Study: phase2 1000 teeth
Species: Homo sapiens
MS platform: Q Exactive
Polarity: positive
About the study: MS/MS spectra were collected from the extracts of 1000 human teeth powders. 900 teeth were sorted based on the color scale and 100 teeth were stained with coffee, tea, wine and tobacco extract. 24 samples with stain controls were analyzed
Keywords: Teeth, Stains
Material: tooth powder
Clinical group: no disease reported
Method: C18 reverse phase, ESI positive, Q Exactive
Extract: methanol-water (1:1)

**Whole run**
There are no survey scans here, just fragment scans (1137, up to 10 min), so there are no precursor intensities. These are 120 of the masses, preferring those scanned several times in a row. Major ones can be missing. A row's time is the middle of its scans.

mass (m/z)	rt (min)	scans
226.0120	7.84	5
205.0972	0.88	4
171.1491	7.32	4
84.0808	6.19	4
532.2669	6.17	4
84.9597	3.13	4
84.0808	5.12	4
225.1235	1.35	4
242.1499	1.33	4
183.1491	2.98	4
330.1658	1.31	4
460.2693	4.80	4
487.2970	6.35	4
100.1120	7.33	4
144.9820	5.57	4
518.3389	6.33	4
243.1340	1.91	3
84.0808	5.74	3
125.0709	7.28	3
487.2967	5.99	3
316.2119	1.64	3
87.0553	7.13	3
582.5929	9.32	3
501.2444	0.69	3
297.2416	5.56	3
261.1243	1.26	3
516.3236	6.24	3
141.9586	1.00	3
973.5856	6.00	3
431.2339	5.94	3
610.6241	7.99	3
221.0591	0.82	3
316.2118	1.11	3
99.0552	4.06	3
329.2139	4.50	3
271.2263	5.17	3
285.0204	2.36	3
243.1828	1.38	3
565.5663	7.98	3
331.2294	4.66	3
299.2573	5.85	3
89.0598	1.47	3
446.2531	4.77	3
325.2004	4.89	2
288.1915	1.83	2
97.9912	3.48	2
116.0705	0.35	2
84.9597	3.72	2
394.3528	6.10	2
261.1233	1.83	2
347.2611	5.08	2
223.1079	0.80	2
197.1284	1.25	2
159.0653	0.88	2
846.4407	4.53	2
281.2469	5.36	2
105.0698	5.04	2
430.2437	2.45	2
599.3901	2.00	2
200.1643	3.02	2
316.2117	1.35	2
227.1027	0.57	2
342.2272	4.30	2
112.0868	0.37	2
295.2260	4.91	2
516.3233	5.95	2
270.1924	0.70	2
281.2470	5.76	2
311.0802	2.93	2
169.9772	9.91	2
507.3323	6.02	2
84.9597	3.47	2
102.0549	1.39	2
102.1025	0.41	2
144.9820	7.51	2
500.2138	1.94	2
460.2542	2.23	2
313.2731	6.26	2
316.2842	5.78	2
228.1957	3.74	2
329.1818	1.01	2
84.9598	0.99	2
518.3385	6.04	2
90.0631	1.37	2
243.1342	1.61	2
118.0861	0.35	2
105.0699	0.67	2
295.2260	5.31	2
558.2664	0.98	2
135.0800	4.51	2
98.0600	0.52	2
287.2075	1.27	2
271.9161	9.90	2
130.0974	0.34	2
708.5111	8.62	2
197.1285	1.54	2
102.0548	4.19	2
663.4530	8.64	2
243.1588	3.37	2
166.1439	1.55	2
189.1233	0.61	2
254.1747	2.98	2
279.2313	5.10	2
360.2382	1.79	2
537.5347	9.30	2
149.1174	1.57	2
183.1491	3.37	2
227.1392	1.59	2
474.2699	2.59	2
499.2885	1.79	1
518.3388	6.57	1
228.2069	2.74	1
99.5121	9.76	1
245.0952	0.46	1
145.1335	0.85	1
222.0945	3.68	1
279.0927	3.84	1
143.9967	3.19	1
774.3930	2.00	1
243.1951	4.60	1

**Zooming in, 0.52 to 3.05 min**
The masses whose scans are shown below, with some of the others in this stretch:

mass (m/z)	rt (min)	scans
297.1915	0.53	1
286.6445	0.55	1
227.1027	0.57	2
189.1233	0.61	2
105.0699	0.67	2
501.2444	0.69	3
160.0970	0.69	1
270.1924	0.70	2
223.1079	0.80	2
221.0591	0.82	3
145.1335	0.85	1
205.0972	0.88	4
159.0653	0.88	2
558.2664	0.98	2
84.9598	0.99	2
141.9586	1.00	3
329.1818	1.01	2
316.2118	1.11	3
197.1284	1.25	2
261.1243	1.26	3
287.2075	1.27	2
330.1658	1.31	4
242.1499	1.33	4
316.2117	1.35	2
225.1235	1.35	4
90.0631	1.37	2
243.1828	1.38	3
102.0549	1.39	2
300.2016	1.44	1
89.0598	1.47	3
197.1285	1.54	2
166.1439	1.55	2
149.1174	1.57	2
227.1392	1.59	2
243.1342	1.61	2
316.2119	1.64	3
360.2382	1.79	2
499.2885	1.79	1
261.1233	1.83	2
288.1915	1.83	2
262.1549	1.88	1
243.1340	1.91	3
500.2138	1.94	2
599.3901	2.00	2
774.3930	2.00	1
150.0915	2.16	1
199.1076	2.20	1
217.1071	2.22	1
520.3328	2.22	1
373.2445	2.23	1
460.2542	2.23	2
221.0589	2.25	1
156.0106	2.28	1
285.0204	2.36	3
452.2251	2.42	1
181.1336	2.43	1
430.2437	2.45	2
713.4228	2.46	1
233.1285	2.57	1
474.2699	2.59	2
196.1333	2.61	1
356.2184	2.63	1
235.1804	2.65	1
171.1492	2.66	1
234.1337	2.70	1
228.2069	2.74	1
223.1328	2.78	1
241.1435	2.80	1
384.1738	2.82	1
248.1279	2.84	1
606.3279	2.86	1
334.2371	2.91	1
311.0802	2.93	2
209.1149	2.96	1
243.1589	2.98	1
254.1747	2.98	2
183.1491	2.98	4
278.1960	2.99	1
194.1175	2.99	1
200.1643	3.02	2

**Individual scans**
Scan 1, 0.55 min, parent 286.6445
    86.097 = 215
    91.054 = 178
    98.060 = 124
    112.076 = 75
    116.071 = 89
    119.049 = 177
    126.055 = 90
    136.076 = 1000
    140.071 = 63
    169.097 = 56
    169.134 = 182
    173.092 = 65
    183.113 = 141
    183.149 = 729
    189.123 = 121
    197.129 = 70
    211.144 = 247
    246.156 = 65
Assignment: Low-mass fragments fit 86.097 C5H12N+.

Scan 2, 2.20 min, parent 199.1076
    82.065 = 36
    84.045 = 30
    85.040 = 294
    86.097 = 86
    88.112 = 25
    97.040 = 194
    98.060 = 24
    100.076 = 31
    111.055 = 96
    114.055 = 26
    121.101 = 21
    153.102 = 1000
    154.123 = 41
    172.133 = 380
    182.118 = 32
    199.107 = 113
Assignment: Ion C9H15N2O3+, likely [M+H]+ of C9H14N2O3; structure open. Likely class: Carboxylic acids and derivatives.
Structure candidates for C9H14N2O3 [M+H]+, most likely first:
- 2-[(2-isocyanoacetyl)amino]-4-methylpentanoic acid, [C-]#[N+]CC(=O)NC(CC(C)C)C(=O)O 0.25
- 4-methyl-2-(2-oxo-1H-imidazol-3-yl)pentanoic acid, CC(C)CC(C(=O)O)n1cc[nH]c1=O 0.07
- other 0.68
Annotated peaks:
- 85.040 C3H5N2O+ (loss of C6H10O2)
- 86.097 C5H12N+ (loss of C4H3NO3)
- 97.040 C4H5N2O+ (loss of C5H10O2)
- 111.055 C5H7N2O+ (loss of C4H8O2)
- 153.102 C8H13N2O+ (loss of CH2O2)
- 199.107 C9H15N2O3+ (precursor)

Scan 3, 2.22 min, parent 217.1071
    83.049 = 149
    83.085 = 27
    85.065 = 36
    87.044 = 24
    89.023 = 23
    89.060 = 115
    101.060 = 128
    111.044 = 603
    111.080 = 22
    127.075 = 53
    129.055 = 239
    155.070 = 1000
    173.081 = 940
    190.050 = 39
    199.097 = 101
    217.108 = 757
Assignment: The ion is C10H17O5+.
Annotated peaks:
- 83.049 C5H7O+ (loss of C5H10O4)
- 89.060 C4H9O2+ (loss of C6H8O3)
- 101.060 C5H9O2+ (loss of C5H8O3)
- 111.044 C6H7O2+ (loss of C4H10O3)
- 127.075 C7H11O2+ (loss of C3H6O3)
- 129.055 C6H9O3+ (loss of C4H8O2)
- 155.070 C8H11O3+ (loss of C2H6O2)
- 173.081 C8H13O4+ (loss of C2H4O)
- 199.097 C10H15O4+ (loss of H2O)
- 217.108 C10H17O5+ (precursor)

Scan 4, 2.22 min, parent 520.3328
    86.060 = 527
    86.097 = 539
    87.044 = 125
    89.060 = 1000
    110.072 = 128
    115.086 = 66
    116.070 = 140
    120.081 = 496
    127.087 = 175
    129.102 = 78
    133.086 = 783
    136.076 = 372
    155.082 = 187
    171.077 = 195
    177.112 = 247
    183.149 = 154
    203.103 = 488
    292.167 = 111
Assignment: The ion is C22H50NO12+. Likely class: Organooxygen compounds.
Annotated peaks:
- 87.044 C4H7O2+
- 89.060 C4H9O2+
- 133.086 C6H13O3+
- 177.112 C8H17O4+

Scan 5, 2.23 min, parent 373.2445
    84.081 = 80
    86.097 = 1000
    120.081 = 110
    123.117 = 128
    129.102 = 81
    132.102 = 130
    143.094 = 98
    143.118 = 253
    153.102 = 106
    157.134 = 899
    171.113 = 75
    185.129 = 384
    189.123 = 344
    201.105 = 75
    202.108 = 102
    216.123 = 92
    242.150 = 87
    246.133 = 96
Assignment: Ion C17H33N4O5+, likely [M+H]+ of C17H32N4O5; structure open. Likely class: Polypeptides.
Annotated peaks:
- 84.081 C5H10N+
- 86.097 C5H12N+
- 120.081 C8H10N+
- 123.117 C9H15+
- 129.102 C6H13N2O+
- 132.102 C6H14NO2+
- 143.118 C7H15N2O+
- 153.102 C8H13N2O+
- 157.134 C8H17N2O+
- 171.113 C8H15N2O2+
- 185.129 C9H17N2O2+ (loss of C8H16N2O3)
- 189.123 C8H17N2O3+ (loss of C9H16N2O2)
- 202.108 C9H16NO4+ (loss of C8H17N3O)
- 216.123 C10H18NO4+ (loss of C7H15N3O)
- 242.150 C11H20N3O3+ (loss of C6H13NO2)
- 246.133 C11H20NO5+ (loss of C6H13N3)

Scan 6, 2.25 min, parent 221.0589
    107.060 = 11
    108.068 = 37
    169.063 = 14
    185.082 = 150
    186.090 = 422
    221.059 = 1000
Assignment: Ion C10H10ClN4+, likely [M+H]+ of C10H9ClN4; structure open.
Structure candidates for C10H9ClN4 [M+H]+, most likely first:
- 4-N-(6-chloropyridazin-3-yl)benzene-1,4-diamine, Nc1ccc(Nc2ccc(Cl)nn2)cc1 0.23
- 4-N-(5-chloropyrimidin-2-yl)benzene-1,4-diamine, Nc1ccc(Nc2ncc(Cl)cn2)cc1 0.04
- Nc1ccc(Nc2nccc(Cl)n2)cc1 (in silico) 0.03
- other 0.70
Annotated peaks:
- 185.082 C10H9N4+ (loss of HCl)
- 186.090 C10H10N4+•
- 221.059 C10H10ClN4+ (precursor)

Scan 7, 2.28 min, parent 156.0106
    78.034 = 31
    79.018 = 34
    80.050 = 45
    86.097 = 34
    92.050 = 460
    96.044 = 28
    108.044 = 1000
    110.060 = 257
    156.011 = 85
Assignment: C6H7NO3S, seen as [M+H-H2O]+; assigned to Sulfanilic acid, Nc1ccc(S(=O)(=O)O)cc1. Likely class: Benzene and substituted derivatives.
Structure candidates for C6H7NO3S [M+H-H2O]+, most likely first:
- Sulfanilic acid, Nc1ccc(S(=O)(=O)O)cc1 0.96
- other 0.04
Annotated peaks:
- 80.050 C5H6N+ (loss of CO2S)
- 92.050 C6H6N+ (piece *c1ccc(N)cc1)
- 108.044 C6H6NO+ (loss of OS)
- 156.011 C6H6NO2S+ (precursor)

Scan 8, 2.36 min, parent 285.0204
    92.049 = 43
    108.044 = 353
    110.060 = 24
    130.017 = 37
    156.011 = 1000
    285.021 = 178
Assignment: [M+H]+ of Sulfachloropyridazine (C10H9ClN4O2S); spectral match. c1cc(S(=O)(=O)Nc2ccc(Cl)nn2)ccc1N. Compound class: Benzene and substituted derivatives.
Annotated peaks:
- 92.049 C6H6N+ (piece *c1ccc(N)cc1)
- 108.044 C6H6NO+ (loss of C4H4ClN3OS)
- 110.060 C6H8NO+ (loss of C4H2ClN3OS)
- 130.017 C4H5ClN3+ (piece *Nc1ccc(Cl)nn1)
- 156.011 C6H6NO2S+ (piece *S(=O)(=O)c1ccc(N)cc1)
- 285.021 C10H10ClN4O2S+ (precursor)

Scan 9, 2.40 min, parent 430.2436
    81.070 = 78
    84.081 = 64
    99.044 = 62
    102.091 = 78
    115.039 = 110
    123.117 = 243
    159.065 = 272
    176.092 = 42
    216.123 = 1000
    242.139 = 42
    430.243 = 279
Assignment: The ion is C21H36NO8+. Likely class: Carboxylic acids and derivatives.
Annotated peaks:
- 81.070 C6H9+
- 84.081 C5H10N+
- 99.044 C5H7O2+
- 102.091 C5H12NO+
- 115.039 C5H7O3+
- 123.117 C9H15+
- 159.065 C7H11O4+
- 176.092 C7H14NO4+
- 216.123 C10H18NO4+
- 242.139 C12H20NO4+ (loss of C9H16O4)
- 430.243 C21H36NO8+ (precursor)

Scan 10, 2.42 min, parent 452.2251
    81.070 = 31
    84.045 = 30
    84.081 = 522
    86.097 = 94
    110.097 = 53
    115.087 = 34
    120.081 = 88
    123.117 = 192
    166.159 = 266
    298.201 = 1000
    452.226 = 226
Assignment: Tentatively COC(=O)CCC(=O)OCCN1C(C)(C)CC(OC(=O)CCC(=O)OC)CC1(C)C (C21H35NO8, [M+Na]+).
Structure candidates for C21H35NO8 [M+Na]+, most likely first:
- COC(=O)CCC(=O)OCCN1C(C)(C)CC(OC(=O)CCC(=O)OC)CC1(C)C 0.51
- other 0.49
Annotated peaks:
- 84.081 C5H10N+
- 86.097 C5H12N+
- 110.097 C7H12N+
- 120.081 C8H10N+
- 123.117 C9H15+
- 166.159 C11H20N+
- 298.201 C16H28NO4+ (loss of C5H7NaO4)
- 452.226 C21H35NNaO8+ (precursor)

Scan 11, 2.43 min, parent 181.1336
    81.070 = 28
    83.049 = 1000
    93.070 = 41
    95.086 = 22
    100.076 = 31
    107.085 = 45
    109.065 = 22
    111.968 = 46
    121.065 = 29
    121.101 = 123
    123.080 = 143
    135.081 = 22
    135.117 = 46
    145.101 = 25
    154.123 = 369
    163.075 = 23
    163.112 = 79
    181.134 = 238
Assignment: The ion is C10H17N2O+.
Structure candidates for C10H16N2O [M+H]+, most likely first:
- CC(C)C(C#N)NC(=O)C1(C)CC1 0.13
- N-[(1S)-1-cyano-2-methylpropyl]-2-methylbut-2-enamide, CC=C(C)C(=O)NC(C#N)C(C)C 0.03
- other 0.84
Annotated peaks:
- 83.049 C5H7O+ (loss of C5H10N2)
- 93.070 C7H9+ (loss of C3H8N2O)
- 107.085 C8H11+ (loss of C2H6N2O)
- 121.101 C9H13+ (loss of CH4N2O)
- 123.080 C8H11O+ (loss of C2H6N2)
- 154.123 C9H16NO+ (loss of HCN)
- 181.134 C10H17N2O+ (precursor)

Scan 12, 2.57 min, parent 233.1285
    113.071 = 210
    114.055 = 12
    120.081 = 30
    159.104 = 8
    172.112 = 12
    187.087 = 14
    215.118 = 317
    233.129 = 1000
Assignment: Ion C13H17N2O2+, likely [M+H]+ of C13H16N2O2; structure open.
Annotated peaks:
- 113.071 C5H9N2O+ (loss of C8H8O)
- 120.081 C8H10N+ (loss of C5H7NO2)
- 187.087 C11H11N2O+ (loss of C2H6O)
- 215.118 C13H15N2O+ (loss of H2O)
- 233.129 C13H17N2O2+ (precursor)

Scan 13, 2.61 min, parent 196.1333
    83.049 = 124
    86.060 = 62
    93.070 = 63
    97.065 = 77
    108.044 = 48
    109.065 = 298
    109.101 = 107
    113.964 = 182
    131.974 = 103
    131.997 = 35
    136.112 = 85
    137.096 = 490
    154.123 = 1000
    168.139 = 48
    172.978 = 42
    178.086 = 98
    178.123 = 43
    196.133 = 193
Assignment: The ion is C11H18NO2+.
Annotated peaks:
- 83.049 C5H7O+ (loss of C6H11NO)
- 86.060 C4H8NO+ (loss of C7H10O)
- 93.070 C7H9+ (loss of C4H9NO2)
- 97.065 C6H9O+ (loss of C5H9NO)
- 108.044 C6H6NO+ (loss of C5H12O)
- 109.065 C7H9O+ (loss of C4H9NO)
- 109.101 C8H13+ (loss of C3H5NO2)
- 136.112 C9H14N+ (loss of C2H4O2)
- 137.096 C9H13O+ (loss of C2H5NO)
- 154.123 C9H16NO+ (loss of C2H2O)
- 168.139 C10H18NO+ (loss of CO)
- 178.123 C11H16NO+ (loss of H2O)
- 196.133 C11H18NO2+ (precursor)

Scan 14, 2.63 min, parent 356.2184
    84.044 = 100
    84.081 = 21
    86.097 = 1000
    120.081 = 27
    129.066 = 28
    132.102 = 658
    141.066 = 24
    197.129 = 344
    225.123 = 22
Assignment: The ion is C17H30N3O5+.
Annotated peaks:
- 84.044 C4H6NO+
- 86.097 C5H12N+
- 132.102 C6H14NO2+
- 197.129 C10H17N2O2+ (loss of C7H13NO3)

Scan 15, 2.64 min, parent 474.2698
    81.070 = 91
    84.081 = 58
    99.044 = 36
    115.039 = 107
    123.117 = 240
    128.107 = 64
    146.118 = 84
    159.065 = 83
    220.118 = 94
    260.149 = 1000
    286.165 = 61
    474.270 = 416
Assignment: Ion C23H40NO9+, likely [M+H]+ of C23H39NO9; structure open. Likely class: Carboxylic acids and derivatives.
Structure candidates for C23H39NO9 [M+H]+, most likely first:
- COC(=O)CCC(=O)OCCOCCN1C(C)(C)CC(OC(=O)CCC(=O)OC)CC1(C)C (in silico) 0.22
- other 0.78
Annotated peaks:
- 81.070 C6H9+
- 84.081 C5H10N+
- 115.039 C5H7O3+
- 123.117 C9H15+
- 128.107 C7H14NO+
- 146.118 C7H16NO2+
- 159.065 C7H11O4+
- 220.118 C9H18NO5+
- 260.149 C12H22NO5+
- 286.165 C14H24NO5+ (loss of C9H16O4)
- 474.270 C23H40NO9+ (precursor)

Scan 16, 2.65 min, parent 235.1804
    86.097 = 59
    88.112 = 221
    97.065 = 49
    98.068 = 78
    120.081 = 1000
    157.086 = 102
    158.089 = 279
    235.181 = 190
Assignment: Ion C14H23N2O+, likely [M+H]+ of C14H22N2O; structure open. Likely class: Carboxylic acids and derivatives.
Annotated peaks:
- 86.097 C5H12N+ (loss of C9H11NO)
- 88.112 C5H14N+ (loss of C9H9NO)
- 97.065 C6H9O+ (loss of C8H14N2)
- 120.081 C8H10N+ (loss of C6H13NO)
- 235.181 C14H23N2O+ (precursor)

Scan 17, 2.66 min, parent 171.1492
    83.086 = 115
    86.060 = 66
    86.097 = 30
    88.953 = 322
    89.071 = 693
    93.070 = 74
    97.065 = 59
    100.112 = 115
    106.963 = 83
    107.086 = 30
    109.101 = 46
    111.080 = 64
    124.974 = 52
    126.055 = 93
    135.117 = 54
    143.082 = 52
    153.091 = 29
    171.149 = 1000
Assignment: Ion C9H19N2O+, likely [M+H]+ of C9H18N2O; structure open.
Structure candidates for C9H18N2O [M+H]+, most likely first:
- 2-amino-N-cyclohexylpropanamide, CC(N)C(=O)NC1CCCCC1 0.13
- 1-Cyclohexyl-3-ethylurea, CCNC(=O)NC1CCCCC1 0.06
- other 0.81
Annotated peaks:
- 83.086 C6H11+ (loss of C3H8N2O)
- 86.060 C4H8NO+ (loss of C5H11N)
- 86.097 C5H12N+ (loss of C4H7NO)
- 89.071 C3H9N2O+ (loss of C6H10)
- 93.070 C7H9+
- 97.065 C6H9O+ (loss of C3H10N2)
- 100.112 C6H14N+ (loss of C3H5NO)
- 107.086 C8H11+
- 109.101 C8H13+ (loss of CH6N2O)
- 111.080 C7H11O+ (loss of C2H8N2)
- 171.149 C9H19N2O+ (precursor)

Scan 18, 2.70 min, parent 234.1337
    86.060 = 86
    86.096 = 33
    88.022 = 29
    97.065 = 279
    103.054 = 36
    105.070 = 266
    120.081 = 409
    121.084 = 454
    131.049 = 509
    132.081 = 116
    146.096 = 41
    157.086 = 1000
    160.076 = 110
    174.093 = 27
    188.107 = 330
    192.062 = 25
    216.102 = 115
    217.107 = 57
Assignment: The ion is C10H20NO5+.
Annotated peaks:
- 97.065 C6H9O+ (loss of C4H11NO4)
- 105.070 C8H9+
- 131.049 C9H7O+
- 157.086 C8H13O3+ (loss of C2H7NO2)

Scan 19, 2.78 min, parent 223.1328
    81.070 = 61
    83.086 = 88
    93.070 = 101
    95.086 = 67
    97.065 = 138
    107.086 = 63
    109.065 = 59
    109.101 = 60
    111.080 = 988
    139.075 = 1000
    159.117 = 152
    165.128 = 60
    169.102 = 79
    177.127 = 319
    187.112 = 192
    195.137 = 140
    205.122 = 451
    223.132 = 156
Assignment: The ion is C13H19O3+.
Annotated peaks:
- 81.070 C6H9+ (loss of C7H10O3)
- 83.086 C6H11+ (loss of C7H8O3)
- 93.070 C7H9+ (loss of C6H10O3)
- 95.086 C7H11+ (loss of C6H8O3)
- 97.065 C6H9O+ (loss of C7H10O2)
- 107.086 C8H11+ (loss of C5H8O3)
- 109.065 C7H9O+ (loss of C6H10O2)
- 109.101 C8H13+ (loss of C5H6O3)
- 111.080 C7H11O+ (loss of C6H8O2)
- 139.075 C8H11O2+ (loss of C5H8O)
- 159.117 C12H15+ (loss of CH2O2 + H2O)
- 165.128 C11H17O+ (loss of C2H2O2)
- 169.102 C13H13+ (loss of 3 H2O)
- 177.127 C12H17O+ (loss of CH2O2)
- 187.112 C13H15O+ (loss of 2 H2O)
- 195.137 C12H19O2+ (loss of CO)
- 205.122 C13H17O2+ (loss of H2O)
- 223.132 C13H19O3+ (precursor)

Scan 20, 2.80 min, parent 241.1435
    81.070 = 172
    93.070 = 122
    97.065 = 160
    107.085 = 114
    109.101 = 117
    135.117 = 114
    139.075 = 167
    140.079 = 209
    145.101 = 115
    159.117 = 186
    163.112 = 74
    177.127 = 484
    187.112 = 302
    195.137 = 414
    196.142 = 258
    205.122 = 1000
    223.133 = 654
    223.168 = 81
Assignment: The ion is C13H21O4+.
Annotated peaks:
- 81.070 C6H9+ (loss of C7H12O4)
- 93.070 C7H9+ (loss of C6H12O4)
- 97.065 C6H9O+ (loss of C7H12O3)
- 107.085 C8H11+ (loss of C5H10O4)
- 109.101 C8H13+ (loss of C5H8O4)
- 135.117 C10H15+ (loss of C3H6O4)
- 139.075 C8H11O2+ (loss of C5H10O2)
- 145.101 C11H13+
- 159.117 C12H15+
- 163.112 C11H15O+ (loss of C2H6O3)
- 177.127 C12H17O+ (loss of CH2O2 + H2O)
- 187.112 C13H15O+ (loss of 3 H2O)
- 195.137 C12H19O2+ (loss of CH2O2)
- 205.122 C13H17O2+ (loss of 2 H2O)
- 223.133 C13H19O3+ (loss of H2O)

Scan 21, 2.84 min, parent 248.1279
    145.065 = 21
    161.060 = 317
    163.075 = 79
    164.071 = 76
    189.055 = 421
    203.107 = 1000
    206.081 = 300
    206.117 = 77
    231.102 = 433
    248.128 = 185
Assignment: The ion is C14H18NO3+.
Annotated peaks:
- 161.060 C10H9O2+ (loss of C4H9NO)
- 163.075 C10H11O2+ (loss of C4H7NO)
- 164.071 C9H10NO2+ (loss of C5H8O)
- 189.055 C11H9O3+ (loss of C3H9N)
- 203.107 C13H15O2+ (loss of CH3NO)
- 206.081 C11H12NO3+ (loss of C3H6)
- 206.117 C12H16NO2+ (loss of C2H2O)
- 231.102 C14H15O3+ (loss of NH3)
- 248.128 C14H18NO3+ (precursor)

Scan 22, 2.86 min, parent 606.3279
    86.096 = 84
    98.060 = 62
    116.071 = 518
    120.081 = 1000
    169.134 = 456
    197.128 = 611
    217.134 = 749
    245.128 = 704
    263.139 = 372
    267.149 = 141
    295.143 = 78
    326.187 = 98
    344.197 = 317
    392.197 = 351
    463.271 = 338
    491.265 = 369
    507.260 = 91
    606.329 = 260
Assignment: Ion C33H44N5O6+, likely [M+H]+ of C33H43N5O6; structure open. Likely class: Polypeptides.
Structure candidates for C33H43N5O6 [M+H]+, most likely first:
- CC(C)C(N)C(=O)N1CCCC1C(=O)NC(Cc1ccccc1)C(=O)NC(Cc1ccccc1)C(=O)N1CCCC1C(=O)O (in silico) 0.22
- other 0.78
Annotated peaks:
- 86.096 C5H12N+
- 98.060 C5H8NO+
- 116.071 C5H10NO2+
- 120.081 C8H10N+
- 169.134 C9H17N2O+
- 197.128 C10H17N2O2+
- 217.134 C13H17N2O+
- 245.128 C14H17N2O2+
- 263.139 C14H19N2O3+
- 267.149 C17H19N2O+
- 326.187 C19H24N3O2+
- 344.197 C19H26N3O3+
- 392.197 C23H26N3O3+
- 463.271 C27H35N4O3+ (loss of C6H9NO3)
- 491.265 C28H35N4O4+ (loss of C5H9NO2)
- 507.260 C28H35N4O5+ (loss of C5H9NO)
- 606.329 C33H44N5O6+ (precursor)

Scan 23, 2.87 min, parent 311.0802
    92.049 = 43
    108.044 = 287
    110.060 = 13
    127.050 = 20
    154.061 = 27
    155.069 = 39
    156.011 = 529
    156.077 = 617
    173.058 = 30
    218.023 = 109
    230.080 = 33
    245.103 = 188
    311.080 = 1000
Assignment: C12H14N4O4S, seen as [M+H]+. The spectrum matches Sulfadimethoxine, COc1cc(NS(=O)(=O)c2ccc(N)cc2)nc(OC)n1 (MSI level 2). Belongs to Benzene and substituted derivatives.
Annotated peaks:
- 92.049 C6H6N+ (piece *c1ccc(N)cc1)
- 108.044 C6H6NO+
- 110.060 C6H8NO+
- 127.050 C5H7N2O2+ (loss of C7H8N2O2S)
- 154.061 C6H8N3O2+ (piece *Nc1cc(OC)nc(OC)n1)
- 156.011 C6H6NO2S+ (piece *S(=O)(=O)c1ccc(N)cc1)
- 156.077 C6H10N3O2+ (piece *Nc1cc(OC)nc(OC)n1)
- 218.023 C6H8N3O4S+ (piece *S(=O)(=O)Nc1cc(OC)nc(OC)n1)
- 245.103 C12H13N4O2+ (loss of H2O2S)
- 311.080 C12H15N4O4S+ (precursor)

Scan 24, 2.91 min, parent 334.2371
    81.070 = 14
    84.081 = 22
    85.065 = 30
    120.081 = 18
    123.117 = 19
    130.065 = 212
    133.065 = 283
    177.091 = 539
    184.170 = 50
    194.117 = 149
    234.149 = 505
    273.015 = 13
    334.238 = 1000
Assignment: Ion C20H32NO3+, likely [M+H]+ of C20H31NO3; structure open. Likely class: Benzene and substituted derivatives.
Annotated peaks:
- 84.081 C5H10N+
- 85.065 C5H9O+
- 130.065 C9H8N+
- 133.065 C9H9O+
- 177.091 C11H13O2+ (loss of C9H19NO)
- 184.170 C11H22NO+ (loss of C9H10O2)
- 194.117 C11H16NO2+ (loss of C9H16O)
- 234.149 C14H20NO2+ (loss of C6H12O)
- 334.238 C20H32NO3+ (precursor)

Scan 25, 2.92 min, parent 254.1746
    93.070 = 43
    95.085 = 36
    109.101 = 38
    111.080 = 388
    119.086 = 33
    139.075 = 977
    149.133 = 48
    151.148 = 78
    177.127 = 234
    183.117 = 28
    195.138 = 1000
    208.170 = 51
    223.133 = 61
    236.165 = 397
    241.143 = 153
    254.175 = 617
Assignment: Ion C14H24NO3+, likely [M+H]+ of C14H23NO3; structure open.
Annotated peaks:
- 93.070 C7H9+ (loss of C7H15NO3)
- 111.080 C7H11O+ (loss of C7H13NO2)
- 139.075 C8H11O2+ (loss of C6H13NO)
- 149.133 C11H17+ (loss of C3H7NO3)
- 151.148 C11H19+ (loss of C3H5NO3)
- 177.127 C12H17O+ (loss of C2H7NO2)
- 195.138 C12H19O2+ (loss of C2H5NO)
- 208.170 C13H22NO+ (loss of CH2O2)
- 223.133 C13H19O3+ (loss of CH5N)
- 236.165 C14H22NO2+ (loss of H2O)
- 254.175 C14H24NO3+ (precursor)

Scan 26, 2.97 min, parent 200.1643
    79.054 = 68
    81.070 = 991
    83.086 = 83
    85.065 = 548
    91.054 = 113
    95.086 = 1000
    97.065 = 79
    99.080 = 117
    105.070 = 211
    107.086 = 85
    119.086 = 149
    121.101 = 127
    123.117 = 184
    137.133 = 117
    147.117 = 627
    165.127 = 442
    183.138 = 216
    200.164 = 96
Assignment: The ion is C11H22NO2+.
Annotated peaks:
- 79.054 C6H7+
- 81.070 C6H9+ (loss of C5H13NO2)
- 83.086 C6H11+ (loss of C5H11NO2)
- 85.065 C5H9O+ (loss of C6H13NO)
- 91.054 C7H7+
- 95.086 C7H11+ (loss of C4H11NO2)
- 97.065 C6H9O+ (loss of C5H13NO)
- 99.080 C6H11O+ (loss of C5H11NO)
- 105.070 C8H9+
- 107.086 C8H11+
- 119.086 C9H11+
- 121.101 C9H13+
- 123.117 C9H15+ (loss of C2H7NO2)
- 137.133 C10H17+ (loss of CH5NO2)
- 147.117 C11H15+ (loss of 2 H2O + NH3)
- 165.127 C11H17O+ (loss of H2O + NH3)
- 183.138 C11H19O2+ (loss of NH3)
- 200.164 C11H22NO2+ (precursor)

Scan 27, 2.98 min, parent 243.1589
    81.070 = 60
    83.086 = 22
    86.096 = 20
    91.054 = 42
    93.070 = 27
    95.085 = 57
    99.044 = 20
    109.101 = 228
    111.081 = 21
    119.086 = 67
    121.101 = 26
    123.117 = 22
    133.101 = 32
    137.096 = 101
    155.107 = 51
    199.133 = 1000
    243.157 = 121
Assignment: The ion is C13H23O4+.
Structure candidates for C13H22O4 [M+H]+, most likely first:
- ethenyl 8-(1,3-dioxolan-2-yl)octanoate, C=COC(=O)CCCCCCCC1OCCO1 0.26
- C=COCCOC(=O)CCCCCCCC=O (in silico) 0.07
- O=C1CCCCCCC=COCCOCCO1 (in silico) 0.04
- other 0.63
Annotated peaks:
- 81.070 C6H9+ (loss of C7H14O4)
- 91.054 C7H7+
- 95.085 C7H11+ (loss of C6H12O4)
- 109.101 C8H13+ (loss of C5H10O4)
- 119.086 C9H11+
- 137.096 C9H13O+ (loss of C4H10O3)
- 155.107 C9H15O2+ (loss of C4H8O2)
- 199.133 C11H19O3+ (loss of C2H4O)
- 243.157 C13H23O4+ (precursor)

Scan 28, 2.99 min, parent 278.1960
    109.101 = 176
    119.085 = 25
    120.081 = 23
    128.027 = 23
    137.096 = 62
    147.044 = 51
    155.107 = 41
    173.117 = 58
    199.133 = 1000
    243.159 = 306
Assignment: The ion is C13H28NO5+. Likely class: Fatty Acyls.
Annotated peaks:
- 109.101 C8H13+
- 137.096 C9H13O+
- 173.117 C9H17O3+ (loss of C4H11NO2)
- 199.133 C11H19O3+
- 243.159 C13H23O4+ (loss of H2O + NH3)

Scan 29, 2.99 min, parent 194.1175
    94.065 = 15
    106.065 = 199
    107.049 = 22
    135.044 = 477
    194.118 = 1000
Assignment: The ion is C11H16NO2+.
Structure candidates, most likely first:
- isoproterenol, CC(C)NCC(O)c1ccc(O)c(O)c1 as [M+H-H2O]+ 0.14
- 2-phenyl-2-(propan-2-ylamino)acetic acid, CC(C)NC(C(=O)O)c1ccccc1 as [M+H]+ 0.06
- (4-carboxyphenyl)methyl-trimethylazanium, C[N+](C)(C)Cc1ccc(C(=O)O)cc1 as [M]+ 0.05
- 2-phenyl-2-(propylamino)acetic acid, CCCNC(C(=O)O)c1ccccc1 as [M+H]+ 0.04
- other 0.71
Annotated peaks:
- 106.065 C7H8N+ (loss of C4H8O2)
- 107.049 C7H7O+ (loss of C4H9NO)
- 135.044 C8H7O2+ (loss of C3H9N)
- 194.118 C11H16NO2+ (precursor)

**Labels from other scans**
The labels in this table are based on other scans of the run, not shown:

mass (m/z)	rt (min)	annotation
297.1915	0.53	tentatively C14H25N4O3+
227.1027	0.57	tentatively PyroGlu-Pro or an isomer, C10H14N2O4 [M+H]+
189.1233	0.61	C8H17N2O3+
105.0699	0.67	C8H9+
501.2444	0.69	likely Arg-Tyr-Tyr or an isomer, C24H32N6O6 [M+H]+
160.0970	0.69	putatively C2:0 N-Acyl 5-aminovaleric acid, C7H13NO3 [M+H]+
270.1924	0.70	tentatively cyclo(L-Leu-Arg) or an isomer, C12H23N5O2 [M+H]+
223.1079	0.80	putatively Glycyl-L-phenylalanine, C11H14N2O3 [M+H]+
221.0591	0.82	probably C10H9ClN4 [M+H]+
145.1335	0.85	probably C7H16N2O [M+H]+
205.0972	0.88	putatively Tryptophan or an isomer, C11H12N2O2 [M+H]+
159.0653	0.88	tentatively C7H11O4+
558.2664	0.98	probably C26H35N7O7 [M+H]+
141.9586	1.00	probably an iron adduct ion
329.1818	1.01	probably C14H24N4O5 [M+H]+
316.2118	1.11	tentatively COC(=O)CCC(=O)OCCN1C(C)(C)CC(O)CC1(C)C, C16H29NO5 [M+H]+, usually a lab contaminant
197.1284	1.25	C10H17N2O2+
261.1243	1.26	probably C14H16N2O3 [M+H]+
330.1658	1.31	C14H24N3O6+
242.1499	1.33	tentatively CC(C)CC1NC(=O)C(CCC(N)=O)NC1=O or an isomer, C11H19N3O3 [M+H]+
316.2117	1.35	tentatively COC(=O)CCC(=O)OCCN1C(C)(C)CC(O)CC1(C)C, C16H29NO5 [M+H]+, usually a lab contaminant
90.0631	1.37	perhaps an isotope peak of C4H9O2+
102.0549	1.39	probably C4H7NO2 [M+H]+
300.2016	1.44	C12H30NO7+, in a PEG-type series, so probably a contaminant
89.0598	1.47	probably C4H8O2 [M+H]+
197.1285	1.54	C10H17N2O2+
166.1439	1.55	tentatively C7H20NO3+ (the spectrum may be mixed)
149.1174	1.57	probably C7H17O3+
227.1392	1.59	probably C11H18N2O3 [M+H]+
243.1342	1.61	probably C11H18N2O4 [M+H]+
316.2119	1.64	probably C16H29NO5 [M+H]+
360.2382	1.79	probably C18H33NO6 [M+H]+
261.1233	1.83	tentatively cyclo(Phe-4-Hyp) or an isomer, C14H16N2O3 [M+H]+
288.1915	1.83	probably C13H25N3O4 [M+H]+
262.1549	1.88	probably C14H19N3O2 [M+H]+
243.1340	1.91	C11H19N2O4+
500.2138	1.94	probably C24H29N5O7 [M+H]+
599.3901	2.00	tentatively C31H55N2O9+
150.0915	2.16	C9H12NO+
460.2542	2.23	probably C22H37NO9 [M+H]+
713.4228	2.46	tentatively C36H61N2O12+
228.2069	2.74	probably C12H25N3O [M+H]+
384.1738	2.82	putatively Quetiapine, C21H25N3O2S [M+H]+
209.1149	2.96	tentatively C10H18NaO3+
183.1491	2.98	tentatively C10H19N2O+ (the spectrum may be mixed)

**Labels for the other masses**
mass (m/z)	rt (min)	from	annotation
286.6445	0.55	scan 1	unknown
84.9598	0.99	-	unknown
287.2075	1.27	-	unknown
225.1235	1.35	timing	probably [M+H-NH3]+ of the molecule that gives 242.1499 (tentatively CC(C)CC1NC(=O)C(CCC(N)=O)NC1=O or an isomer)
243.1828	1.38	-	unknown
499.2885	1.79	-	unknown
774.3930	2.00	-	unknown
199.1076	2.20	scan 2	probably C9H14N2O3 [M+H]+
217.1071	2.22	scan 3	C10H17O5+
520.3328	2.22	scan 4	C22H50NO12+, in a PEG-type series, so probably a contaminant
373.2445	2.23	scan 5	probably C17H32N4O5 [M+H]+
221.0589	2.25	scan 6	probably C10H9ClN4 [M+H]+
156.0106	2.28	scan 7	Sulfanilic acid, C6H7NO3S [M+H-H2O]+, usually a lab contaminant
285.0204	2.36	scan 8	putatively Sulfachloropyridazine, C10H9ClN4O2S [M+H]+, often an added standard
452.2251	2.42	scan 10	tentatively COC(=O)CCC(=O)OCCN1C(C)(C)CC(OC(=O)CCC(=O)OC)CC1(C)C, C21H35NO8 [M+Na]+, usually a lab contaminant
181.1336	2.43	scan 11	C10H17N2O+
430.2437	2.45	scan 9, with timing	probably [M+H]+ of the molecule that gives 452.2251 (C21H35NO8), usually a lab contaminant
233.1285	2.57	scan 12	probably C13H16N2O2 [M+H]+
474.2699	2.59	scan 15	probably C23H39NO9 [M+H]+
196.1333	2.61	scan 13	C11H18NO2+
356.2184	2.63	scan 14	C17H30N3O5+
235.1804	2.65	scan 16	probably C14H22N2O [M+H]+
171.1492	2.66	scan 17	probably C9H18N2O [M+H]+
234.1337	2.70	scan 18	C10H20NO5+
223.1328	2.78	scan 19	C13H19O3+
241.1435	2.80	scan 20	C13H21O4+
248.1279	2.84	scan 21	C14H18NO3+
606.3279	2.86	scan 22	probably C33H43N5O6 [M+H]+
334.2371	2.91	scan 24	probably C20H31NO3 [M+H]+
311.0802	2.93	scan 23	putatively Sulfadimethoxine, C12H14N4O4S [M+H]+, often an added standard
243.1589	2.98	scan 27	C13H23O4+
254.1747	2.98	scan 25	probably C14H23NO3 [M+H]+
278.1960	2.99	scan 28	C13H28NO5+
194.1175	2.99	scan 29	C11H16NO2+
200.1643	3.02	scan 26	C11H22NO2+

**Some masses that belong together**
- At 1.33 min, 2 masses probably come from one molecule, tentatively CC(C)CC1NC(=O)C(CCC(N)=O)NC1=O or an isomer (C11H19N3O3): 242.1499 [M+H]+ and 225.1235 [M+H-NH3]+.
- At 2.42 min, 2 masses probably come from one molecule, tentatively COC(=O)CCC(=O)OCCN1C(C)(C)CC(OC(=O)CCC(=O)OC)CC1(C)C (C21H35NO8), usually a lab contaminant: 452.2251 [M+Na]+ and 430.2437 [M+H]+.